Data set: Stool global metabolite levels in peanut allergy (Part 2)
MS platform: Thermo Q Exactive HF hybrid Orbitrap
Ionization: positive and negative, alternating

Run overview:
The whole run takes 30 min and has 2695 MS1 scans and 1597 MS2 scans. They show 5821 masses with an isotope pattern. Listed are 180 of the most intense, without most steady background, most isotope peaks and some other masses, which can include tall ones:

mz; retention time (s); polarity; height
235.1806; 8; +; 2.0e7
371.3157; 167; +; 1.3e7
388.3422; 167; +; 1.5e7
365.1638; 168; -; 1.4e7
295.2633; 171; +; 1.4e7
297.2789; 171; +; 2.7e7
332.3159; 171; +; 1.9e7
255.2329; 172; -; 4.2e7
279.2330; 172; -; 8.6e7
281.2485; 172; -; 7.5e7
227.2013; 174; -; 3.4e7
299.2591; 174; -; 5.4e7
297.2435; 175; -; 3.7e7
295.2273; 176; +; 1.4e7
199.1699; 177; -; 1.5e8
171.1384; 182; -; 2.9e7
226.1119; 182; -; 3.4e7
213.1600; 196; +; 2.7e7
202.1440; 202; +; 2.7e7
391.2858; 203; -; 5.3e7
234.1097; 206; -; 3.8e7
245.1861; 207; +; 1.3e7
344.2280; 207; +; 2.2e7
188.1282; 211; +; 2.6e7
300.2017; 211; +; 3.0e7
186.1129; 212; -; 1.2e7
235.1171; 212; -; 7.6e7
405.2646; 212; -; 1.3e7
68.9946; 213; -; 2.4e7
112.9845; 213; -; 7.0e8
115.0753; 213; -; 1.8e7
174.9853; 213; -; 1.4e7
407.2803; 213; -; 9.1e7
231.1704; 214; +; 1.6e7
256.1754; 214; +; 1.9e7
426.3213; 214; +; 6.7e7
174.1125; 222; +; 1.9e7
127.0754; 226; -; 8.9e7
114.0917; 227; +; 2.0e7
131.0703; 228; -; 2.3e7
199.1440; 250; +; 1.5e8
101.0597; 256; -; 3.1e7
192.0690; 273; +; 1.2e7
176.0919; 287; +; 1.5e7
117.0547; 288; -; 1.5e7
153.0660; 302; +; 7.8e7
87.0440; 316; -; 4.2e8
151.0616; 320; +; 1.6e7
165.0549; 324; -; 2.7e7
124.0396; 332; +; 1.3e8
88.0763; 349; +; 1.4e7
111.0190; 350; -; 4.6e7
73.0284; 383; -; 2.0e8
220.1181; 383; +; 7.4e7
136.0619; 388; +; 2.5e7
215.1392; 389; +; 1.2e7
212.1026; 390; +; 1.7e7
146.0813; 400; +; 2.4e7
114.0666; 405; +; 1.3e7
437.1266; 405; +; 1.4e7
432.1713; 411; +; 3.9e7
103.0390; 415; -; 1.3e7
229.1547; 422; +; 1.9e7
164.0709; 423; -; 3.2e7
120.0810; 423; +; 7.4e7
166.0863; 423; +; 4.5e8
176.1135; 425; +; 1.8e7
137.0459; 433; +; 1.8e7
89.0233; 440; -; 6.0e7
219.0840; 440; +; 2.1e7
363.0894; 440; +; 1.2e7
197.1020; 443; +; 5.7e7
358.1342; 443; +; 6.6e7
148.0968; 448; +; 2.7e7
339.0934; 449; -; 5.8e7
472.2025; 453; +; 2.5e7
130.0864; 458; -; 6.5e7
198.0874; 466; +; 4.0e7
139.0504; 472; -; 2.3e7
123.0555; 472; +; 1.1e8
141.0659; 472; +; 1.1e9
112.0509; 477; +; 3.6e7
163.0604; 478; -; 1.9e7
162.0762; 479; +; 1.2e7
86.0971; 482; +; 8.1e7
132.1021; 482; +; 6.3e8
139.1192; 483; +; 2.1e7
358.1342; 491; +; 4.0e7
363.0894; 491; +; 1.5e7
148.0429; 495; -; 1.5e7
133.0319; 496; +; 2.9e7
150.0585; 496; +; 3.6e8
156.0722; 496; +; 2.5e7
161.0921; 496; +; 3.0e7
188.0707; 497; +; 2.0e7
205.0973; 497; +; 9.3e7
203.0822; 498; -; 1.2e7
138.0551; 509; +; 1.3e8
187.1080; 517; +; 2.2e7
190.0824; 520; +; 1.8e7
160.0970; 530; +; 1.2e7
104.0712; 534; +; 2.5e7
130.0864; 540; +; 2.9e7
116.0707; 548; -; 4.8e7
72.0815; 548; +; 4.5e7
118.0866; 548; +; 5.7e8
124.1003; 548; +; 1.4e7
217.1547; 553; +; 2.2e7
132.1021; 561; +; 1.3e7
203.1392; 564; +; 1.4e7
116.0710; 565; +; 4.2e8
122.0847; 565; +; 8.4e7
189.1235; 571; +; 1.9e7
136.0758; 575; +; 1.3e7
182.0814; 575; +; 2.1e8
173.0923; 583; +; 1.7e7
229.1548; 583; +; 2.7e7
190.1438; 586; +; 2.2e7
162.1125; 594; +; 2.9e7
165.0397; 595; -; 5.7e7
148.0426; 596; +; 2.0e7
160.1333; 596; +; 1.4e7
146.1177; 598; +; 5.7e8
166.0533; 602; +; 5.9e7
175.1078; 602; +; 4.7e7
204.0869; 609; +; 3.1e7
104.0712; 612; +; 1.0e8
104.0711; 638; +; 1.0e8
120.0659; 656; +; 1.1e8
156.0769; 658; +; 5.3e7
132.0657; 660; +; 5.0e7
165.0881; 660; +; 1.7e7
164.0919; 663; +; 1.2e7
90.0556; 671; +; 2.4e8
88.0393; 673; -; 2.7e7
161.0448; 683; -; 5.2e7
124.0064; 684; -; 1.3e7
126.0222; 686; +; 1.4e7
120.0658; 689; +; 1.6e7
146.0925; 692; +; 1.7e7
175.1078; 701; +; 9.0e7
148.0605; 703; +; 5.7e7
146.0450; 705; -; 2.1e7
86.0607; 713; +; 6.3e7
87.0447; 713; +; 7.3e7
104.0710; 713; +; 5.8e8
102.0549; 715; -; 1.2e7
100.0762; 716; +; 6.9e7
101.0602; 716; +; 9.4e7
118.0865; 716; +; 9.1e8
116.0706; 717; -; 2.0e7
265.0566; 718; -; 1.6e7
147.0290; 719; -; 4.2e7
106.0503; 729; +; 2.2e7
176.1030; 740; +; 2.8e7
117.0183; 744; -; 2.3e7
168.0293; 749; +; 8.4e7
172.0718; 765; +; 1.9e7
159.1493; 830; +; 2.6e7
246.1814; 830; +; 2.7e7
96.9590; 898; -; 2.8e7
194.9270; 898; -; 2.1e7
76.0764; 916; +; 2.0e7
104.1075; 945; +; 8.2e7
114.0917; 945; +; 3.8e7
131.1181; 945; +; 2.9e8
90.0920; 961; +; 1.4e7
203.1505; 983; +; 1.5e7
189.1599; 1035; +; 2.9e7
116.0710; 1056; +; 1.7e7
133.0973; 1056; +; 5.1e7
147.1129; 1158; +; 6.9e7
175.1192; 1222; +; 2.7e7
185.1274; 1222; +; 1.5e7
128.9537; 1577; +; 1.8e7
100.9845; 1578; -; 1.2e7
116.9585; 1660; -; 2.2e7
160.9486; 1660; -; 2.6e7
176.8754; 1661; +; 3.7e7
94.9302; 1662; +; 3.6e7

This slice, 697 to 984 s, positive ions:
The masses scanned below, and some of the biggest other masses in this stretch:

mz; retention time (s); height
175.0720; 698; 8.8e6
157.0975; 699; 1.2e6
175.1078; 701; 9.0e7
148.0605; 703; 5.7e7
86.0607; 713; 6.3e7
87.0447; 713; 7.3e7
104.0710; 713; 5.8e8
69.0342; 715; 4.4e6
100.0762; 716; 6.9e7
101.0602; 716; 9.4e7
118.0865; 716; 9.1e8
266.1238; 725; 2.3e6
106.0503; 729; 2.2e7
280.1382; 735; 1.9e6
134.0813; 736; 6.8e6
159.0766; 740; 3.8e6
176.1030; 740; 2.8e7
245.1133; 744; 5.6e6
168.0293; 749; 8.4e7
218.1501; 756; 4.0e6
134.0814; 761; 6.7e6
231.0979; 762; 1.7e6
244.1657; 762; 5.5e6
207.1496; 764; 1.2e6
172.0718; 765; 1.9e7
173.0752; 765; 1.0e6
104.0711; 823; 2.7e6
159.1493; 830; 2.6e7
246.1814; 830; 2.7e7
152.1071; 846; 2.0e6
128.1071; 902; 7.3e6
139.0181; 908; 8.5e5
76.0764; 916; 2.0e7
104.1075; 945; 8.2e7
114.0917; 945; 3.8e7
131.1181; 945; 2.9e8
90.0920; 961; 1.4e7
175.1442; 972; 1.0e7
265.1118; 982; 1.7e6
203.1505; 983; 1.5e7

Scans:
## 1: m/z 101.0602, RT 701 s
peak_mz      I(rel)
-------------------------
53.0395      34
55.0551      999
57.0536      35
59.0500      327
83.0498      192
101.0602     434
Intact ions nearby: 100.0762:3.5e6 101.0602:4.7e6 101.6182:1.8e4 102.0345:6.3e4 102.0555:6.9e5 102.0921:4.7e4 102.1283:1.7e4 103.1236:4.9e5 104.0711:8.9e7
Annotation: Ion C5H9O2+, likely [M+H]+ of C5H8O2; structure open. Likely class: Lactones.
Fragment ions:
  m/z 55.0551 C4H7+ (CH2O2 lost)
  m/z 59.0500 C3H7O+ (C2H2O lost)
  m/z 83.0498 C5H7O+ (H2O lost)
  m/z 101.0602 precursor
Chance of each structure for C5H8O2 [M+H]+:
  5-valerolactone, O=C1CCCCO1 (47%)
  pent-2-enoic acid, CCC=CC(=O)O (9%)
  4-ethyloxetan-2-one, CCC1CC(=O)O1 (5%)
  none of these (39%)

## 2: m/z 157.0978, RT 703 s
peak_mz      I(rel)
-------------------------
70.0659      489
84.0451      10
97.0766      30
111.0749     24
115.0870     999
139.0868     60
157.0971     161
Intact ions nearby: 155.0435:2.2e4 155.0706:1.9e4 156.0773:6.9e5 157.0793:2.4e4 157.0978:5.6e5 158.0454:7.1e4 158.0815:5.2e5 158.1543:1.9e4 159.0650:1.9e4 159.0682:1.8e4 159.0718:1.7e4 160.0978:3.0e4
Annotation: Ion formula C7H13N2O2+; adduct and structure open. May be an in-source fragment.
Fragment ions:
  m/z 70.0659 C4H8N+ (C3H5NO2 lost)
  m/z 115.0870 C5H11N2O+ (C2H2O lost)
  m/z 139.0868 C7H11N2O+ (H2O lost)
  m/z 157.0971 precursor

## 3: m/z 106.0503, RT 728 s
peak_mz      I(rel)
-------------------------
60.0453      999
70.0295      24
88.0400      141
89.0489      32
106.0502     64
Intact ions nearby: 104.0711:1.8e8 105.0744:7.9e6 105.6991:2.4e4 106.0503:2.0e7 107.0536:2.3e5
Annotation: C3H7NO3, seen as [M+H]+; assigned to SERINE, NC(CO)C(=O)O.
Fragment ions:
  m/z 60.0453 C2H6NO+ (CH2O2 lost)
  m/z 88.0400 C3H6NO2+ (H2O lost)
  m/z 106.0502 precursor
Chance of each structure for C3H7NO3 [M+H]+:
  SERINE, NC(CO)C(=O)O (92%)
  none of these (8%)

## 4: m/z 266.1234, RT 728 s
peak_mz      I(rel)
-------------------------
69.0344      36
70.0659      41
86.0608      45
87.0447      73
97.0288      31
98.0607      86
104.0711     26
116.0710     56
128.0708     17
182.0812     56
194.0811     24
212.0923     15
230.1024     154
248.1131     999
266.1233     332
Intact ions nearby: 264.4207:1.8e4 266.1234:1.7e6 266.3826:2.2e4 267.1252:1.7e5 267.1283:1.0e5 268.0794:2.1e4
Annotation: Level 3: related to the [M+H]+ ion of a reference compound, O=CC(NCC(O)CO)C(O)C(O)C(O)CO, with +C (+12.0000 Da). Likely C10H19NO7, observed as [M+H]+. The formula is firmer than the structure.
Fragment ions:
  m/z 86.0608 C4H8NO+ (C6H12O6 lost)
  m/z 97.0288 C5H5O2+
  m/z 98.0607 C5H8NO+ (C5H12O6 lost)
  m/z 104.0711 C4H10NO2+ (C6H10O5 lost)
  m/z 116.0710 C5H10NO2+ (C5H10O5 lost)
  m/z 128.0708 C6H10NO2+ (C4H10O5 lost)
  m/z 182.0812 C9H12NO3+
  m/z 194.0811 C10H12NO3+
  m/z 212.0923 C10H14NO4+ (3 H2O lost)
  m/z 230.1024 C10H16NO5+ (2 H2O lost)
  m/z 248.1131 C10H18NO6+ (H2O lost)
  m/z 266.1233 precursor

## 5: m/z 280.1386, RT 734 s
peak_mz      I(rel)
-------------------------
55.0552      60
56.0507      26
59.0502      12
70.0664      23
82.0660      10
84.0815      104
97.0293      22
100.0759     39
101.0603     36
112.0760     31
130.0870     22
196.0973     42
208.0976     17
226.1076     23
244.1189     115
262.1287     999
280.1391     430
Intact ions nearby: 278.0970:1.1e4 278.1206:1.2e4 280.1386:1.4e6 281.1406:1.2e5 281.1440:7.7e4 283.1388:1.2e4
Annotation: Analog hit: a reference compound | CC(CO)NC(C=O)C(O)C(O)C(O)CO | [M+H]+ | delta +42.0106 | +C2H2O. So [M+H]+ of C11H21NO7. The scaffold is a hypothesis.
Fragment ions:
  m/z 84.0815 C5H10N+ (C6H12O7 lost)
  m/z 97.0293 C5H5O2+
  m/z 100.0759 C5H10NO+ (C6H12O6 lost)
  m/z 112.0760 C6H10NO+ (C5H12O6 lost)
  m/z 130.0870 C6H12NO2+ (C5H10O5 lost)
  m/z 196.0973 C10H14NO3+
  m/z 208.0976 C11H14NO3+
  m/z 226.1076 C11H16NO4+ (3 H2O lost)
  m/z 244.1189 C11H18NO5+ (2 H2O lost)
  m/z 262.1287 C11H20NO6+ (H2O lost)
  m/z 280.1391 precursor

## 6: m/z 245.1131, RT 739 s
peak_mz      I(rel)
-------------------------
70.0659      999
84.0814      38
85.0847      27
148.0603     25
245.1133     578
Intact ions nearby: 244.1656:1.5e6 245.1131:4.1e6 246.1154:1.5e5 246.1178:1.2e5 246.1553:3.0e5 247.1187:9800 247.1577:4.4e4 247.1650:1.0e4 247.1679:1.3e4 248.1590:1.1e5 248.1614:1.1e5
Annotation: Likely Prolylglutamic acid, O=C(O)CCC(NC(=O)C1CCCN1)C(=O)O or a close isomer (C10H16N2O5, [M+H]+). Likely class: Carboxylic acids and derivatives.
Fragment ions:
  m/z 70.0659 C4H8N+ (C6H9NO5 lost)
  m/z 245.1133 precursor

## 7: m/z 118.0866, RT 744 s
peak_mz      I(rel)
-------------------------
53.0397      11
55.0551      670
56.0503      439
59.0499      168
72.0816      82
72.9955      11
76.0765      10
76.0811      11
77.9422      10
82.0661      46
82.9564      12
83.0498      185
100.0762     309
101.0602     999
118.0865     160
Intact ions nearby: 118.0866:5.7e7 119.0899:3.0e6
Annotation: [M+H]+ of C5H11NO2. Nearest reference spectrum 5-aminopentanoate, NCCCCC(=O)O; the fit is partial, so an isomer is as likely. The isomer 3-Amino-2,2-dimethylpropanoic acid (CC(C)(CN)C(=O)O) fits about as well.
Fragment ions:
  m/z 55.0551 C4H7+ (CH5NO2 lost)
  m/z 56.0503 C3H6N+ (C2H6O2 lost)
  m/z 59.0499 C3H7O+ (C2H5NO lost)
  m/z 72.0816 C4H10N+ (CH2O2 lost)
  m/z 82.0661 C5H8N+ (2 H2O lost)
  m/z 83.0498 C5H7O+ (H2O + NH3 lost)
  m/z 100.0762 C5H10NO+ (H2O lost)
  m/z 101.0602 C5H9O2+ (NH3 lost)
  m/z 118.0865 precursor

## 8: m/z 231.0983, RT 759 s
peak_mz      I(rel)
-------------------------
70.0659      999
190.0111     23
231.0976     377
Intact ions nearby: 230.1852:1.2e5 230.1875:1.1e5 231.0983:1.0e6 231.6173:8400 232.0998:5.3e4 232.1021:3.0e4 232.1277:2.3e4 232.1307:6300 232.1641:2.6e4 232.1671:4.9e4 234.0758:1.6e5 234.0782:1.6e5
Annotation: Tentative composition C9H15N2O5+.
Fragment ions:
  m/z 70.0659 C4H8N+ (C5H7NO5 lost)
  m/z 231.0976 precursor

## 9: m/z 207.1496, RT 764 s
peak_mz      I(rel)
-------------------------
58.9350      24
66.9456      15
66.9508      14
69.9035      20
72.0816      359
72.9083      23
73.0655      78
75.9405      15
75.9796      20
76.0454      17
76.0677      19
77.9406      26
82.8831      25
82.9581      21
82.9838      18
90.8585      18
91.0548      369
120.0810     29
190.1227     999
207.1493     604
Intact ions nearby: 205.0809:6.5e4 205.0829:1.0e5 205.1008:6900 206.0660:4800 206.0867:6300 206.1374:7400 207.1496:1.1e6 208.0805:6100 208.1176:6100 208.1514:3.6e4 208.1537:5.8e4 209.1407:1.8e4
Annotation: Ion C12H19N2O+, likely [M+H]+ of C12H18N2O; structure open.
Fragment ions:
  m/z 72.0816 C4H10N+ (C8H9NO lost)
  m/z 73.0655 C4H9O+ (C8H10N2 lost)
  m/z 91.0548 C7H7+ (C5H12N2O lost)
  m/z 190.1227 C12H16NO+ (NH3 lost)
  m/z 207.1493 precursor
Chance of each structure for C12H18N2O [M+H]+:
  N-(4-aminobutyl)-2-phenylacetamide, NCCCCNC(=O)Cc1ccccc1 (in silico) (22%)
  none of these (78%)

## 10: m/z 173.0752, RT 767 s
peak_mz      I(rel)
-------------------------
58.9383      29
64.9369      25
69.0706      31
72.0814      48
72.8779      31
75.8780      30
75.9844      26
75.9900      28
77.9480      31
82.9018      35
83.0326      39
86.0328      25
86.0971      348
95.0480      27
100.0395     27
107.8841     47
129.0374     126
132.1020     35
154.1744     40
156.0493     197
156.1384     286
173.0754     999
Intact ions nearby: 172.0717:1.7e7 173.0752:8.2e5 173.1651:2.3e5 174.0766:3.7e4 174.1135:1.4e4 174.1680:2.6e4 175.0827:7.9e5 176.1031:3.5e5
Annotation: Losses from the precursor: NH3 to 156.0493. By mass alone: 86.0971 C5H12N+, 72.0814 C4H10N+, 69.0706 C5H9+. No confident formula. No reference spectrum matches.

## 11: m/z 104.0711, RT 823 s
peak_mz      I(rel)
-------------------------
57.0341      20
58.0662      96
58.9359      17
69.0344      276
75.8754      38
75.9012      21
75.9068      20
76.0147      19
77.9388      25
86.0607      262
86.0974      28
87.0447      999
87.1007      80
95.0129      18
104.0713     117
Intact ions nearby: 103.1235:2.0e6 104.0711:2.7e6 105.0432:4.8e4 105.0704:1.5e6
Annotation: Ion C4H10NO2+, likely [M+H]+ of C4H9NO2; structure open.
Fragment ions:
  m/z 58.0662 C3H8N+ (CH2O2 lost)
  m/z 69.0344 C4H5O+ (H2O + NH3 lost)
  m/z 86.0607 C4H8NO+ (H2O lost)
  m/z 87.0447 C4H7O2+ (NH3 lost)
  m/z 104.0713 precursor
Chance of each structure for C4H9NO2 [M+H]+:
  gamma-Aminobutyric acid, NCCCC(=O)O (44%)
  none of these (56%)

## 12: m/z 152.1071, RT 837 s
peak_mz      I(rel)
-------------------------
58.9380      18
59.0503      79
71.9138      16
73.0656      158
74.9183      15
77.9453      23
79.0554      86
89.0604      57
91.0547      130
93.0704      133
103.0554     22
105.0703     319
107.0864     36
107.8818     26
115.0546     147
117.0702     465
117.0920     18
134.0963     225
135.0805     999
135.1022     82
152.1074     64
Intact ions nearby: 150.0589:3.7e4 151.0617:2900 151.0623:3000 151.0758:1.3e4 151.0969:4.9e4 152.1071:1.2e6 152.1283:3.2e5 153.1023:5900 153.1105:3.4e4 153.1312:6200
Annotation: Ion formula C9H14NO+; adduct and structure open.
Fragment ions:
  m/z 73.0656 C4H9O+ (C5H5N lost)
  m/z 91.0547 C7H7+ (C2H7NO lost)
  m/z 93.0704 C7H9+ (C2H5NO lost)
  m/z 105.0703 C8H9+ (CH5NO lost)
  m/z 117.0702 C9H9+ (H2O + NH3 lost)
  m/z 134.0963 C9H12N+ (H2O lost)
  m/z 135.0805 C9H11O+ (NH3 lost)
  m/z 152.1074 precursor

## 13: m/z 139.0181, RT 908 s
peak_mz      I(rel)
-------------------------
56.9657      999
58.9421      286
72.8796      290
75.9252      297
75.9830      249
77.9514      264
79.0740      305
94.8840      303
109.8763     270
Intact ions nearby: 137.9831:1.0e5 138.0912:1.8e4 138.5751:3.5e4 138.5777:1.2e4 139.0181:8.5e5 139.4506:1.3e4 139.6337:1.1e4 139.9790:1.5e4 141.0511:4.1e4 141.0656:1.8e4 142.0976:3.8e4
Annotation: Likely inorganic or metal-containing ion.

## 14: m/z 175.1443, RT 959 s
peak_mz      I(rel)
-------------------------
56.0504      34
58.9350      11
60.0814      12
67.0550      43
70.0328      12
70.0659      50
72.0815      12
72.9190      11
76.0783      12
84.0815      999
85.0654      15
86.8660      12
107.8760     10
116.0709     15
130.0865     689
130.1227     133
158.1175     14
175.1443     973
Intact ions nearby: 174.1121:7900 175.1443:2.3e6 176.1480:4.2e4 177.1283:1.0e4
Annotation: Level 3: related to the [M+H]+ ion of N-Methyllysine, CNCCCCC(N)C(=O)O, with +CH2 (+14.0157 Da). Ion C8H19N2O2+, neutral C8H18N2O2. Suggests one more CH2 (methylated form or homolog). The formula is firmer than the structure.
Fragment ions:
  m/z 56.0504 C3H6N+ (C5H13NO2 lost)
  m/z 67.0550 C5H7+
  m/z 70.0659 C4H8N+ (C4H11NO2 lost)
  m/z 84.0815 C5H10N+ (C3H9NO2 lost)
  m/z 130.0865 C6H12NO2+ (C2H7N lost)
  m/z 130.1227 C7H16NO+ (CH3NO lost)
  m/z 158.1175 C8H16NO2+ (NH3 lost)
  m/z 175.1443 precursor

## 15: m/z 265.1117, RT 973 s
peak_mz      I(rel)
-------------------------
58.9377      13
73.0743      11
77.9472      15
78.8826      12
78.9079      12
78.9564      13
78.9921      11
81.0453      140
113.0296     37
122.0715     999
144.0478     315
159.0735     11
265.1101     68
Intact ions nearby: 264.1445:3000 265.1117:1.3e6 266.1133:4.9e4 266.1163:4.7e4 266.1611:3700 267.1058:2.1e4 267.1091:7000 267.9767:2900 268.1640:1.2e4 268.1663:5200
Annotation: Ion formula C12H17N4OS+; adduct and structure open. Likely class: Diazines.
Fragment ions:
  m/z 81.0453 C4H5N2+ (C8H12N2OS lost)
  m/z 122.0715 C6H8N3+ (C6H9NOS lost)
  m/z 144.0478 C6H10NOS+ (C6H7N3 lost)
  m/z 265.1101 precursor

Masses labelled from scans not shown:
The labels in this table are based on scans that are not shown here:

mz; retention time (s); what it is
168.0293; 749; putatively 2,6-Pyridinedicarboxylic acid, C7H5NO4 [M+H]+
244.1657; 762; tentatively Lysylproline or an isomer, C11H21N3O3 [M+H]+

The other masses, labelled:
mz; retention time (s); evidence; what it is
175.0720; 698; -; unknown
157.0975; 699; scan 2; C7H13N2O2+
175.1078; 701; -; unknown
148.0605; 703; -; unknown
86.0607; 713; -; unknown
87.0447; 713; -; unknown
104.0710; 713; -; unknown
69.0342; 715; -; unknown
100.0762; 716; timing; probably [M+H-H2O]+ of the molecule that gives 118.0865 (tentatively 5-aminopentanoate or an isomer)
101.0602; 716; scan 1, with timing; probably [M+H-NH3]+ of the molecule that gives 118.0865 (tentatively 5-aminopentanoate or an isomer)
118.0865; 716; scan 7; tentatively 5-aminopentanoate or an isomer, C5H11NO2 [M+H]+
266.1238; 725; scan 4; probably C10H19NO7 [M+H]+
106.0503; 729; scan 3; SERINE, C3H7NO3 [M+H]+
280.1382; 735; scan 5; probably C11H21NO7 [M+H]+
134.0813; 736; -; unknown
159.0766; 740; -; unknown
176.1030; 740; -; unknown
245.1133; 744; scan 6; likely Prolylglutamic acid or an isomer, C10H16N2O5 [M+H]+
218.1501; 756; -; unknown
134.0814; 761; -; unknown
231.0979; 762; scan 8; tentatively C9H15N2O5+
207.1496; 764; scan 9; probably C12H18N2O [M+H]+
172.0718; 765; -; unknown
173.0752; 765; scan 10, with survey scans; probably an isotope peak of 172.0718
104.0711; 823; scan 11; probably C4H9NO2 [M+H]+
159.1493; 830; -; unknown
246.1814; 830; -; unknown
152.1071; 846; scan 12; C9H14NO+
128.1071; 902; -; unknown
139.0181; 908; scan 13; probably an inorganic or metal-containing ion
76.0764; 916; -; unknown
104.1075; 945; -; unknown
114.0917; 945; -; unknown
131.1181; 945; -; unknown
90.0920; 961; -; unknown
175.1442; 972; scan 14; probably C8H18N2O2 [M+H]+
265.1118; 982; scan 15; C12H17N4OS+
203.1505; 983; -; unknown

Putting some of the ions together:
- At 716 s, 3 masses probably come from one molecule, tentatively 5-aminopentanoate or an isomer (C5H11NO2): 118.0865 [M+H]+, 100.0762 [M+H-H2O]+ and 101.0602 [M+H-NH3]+.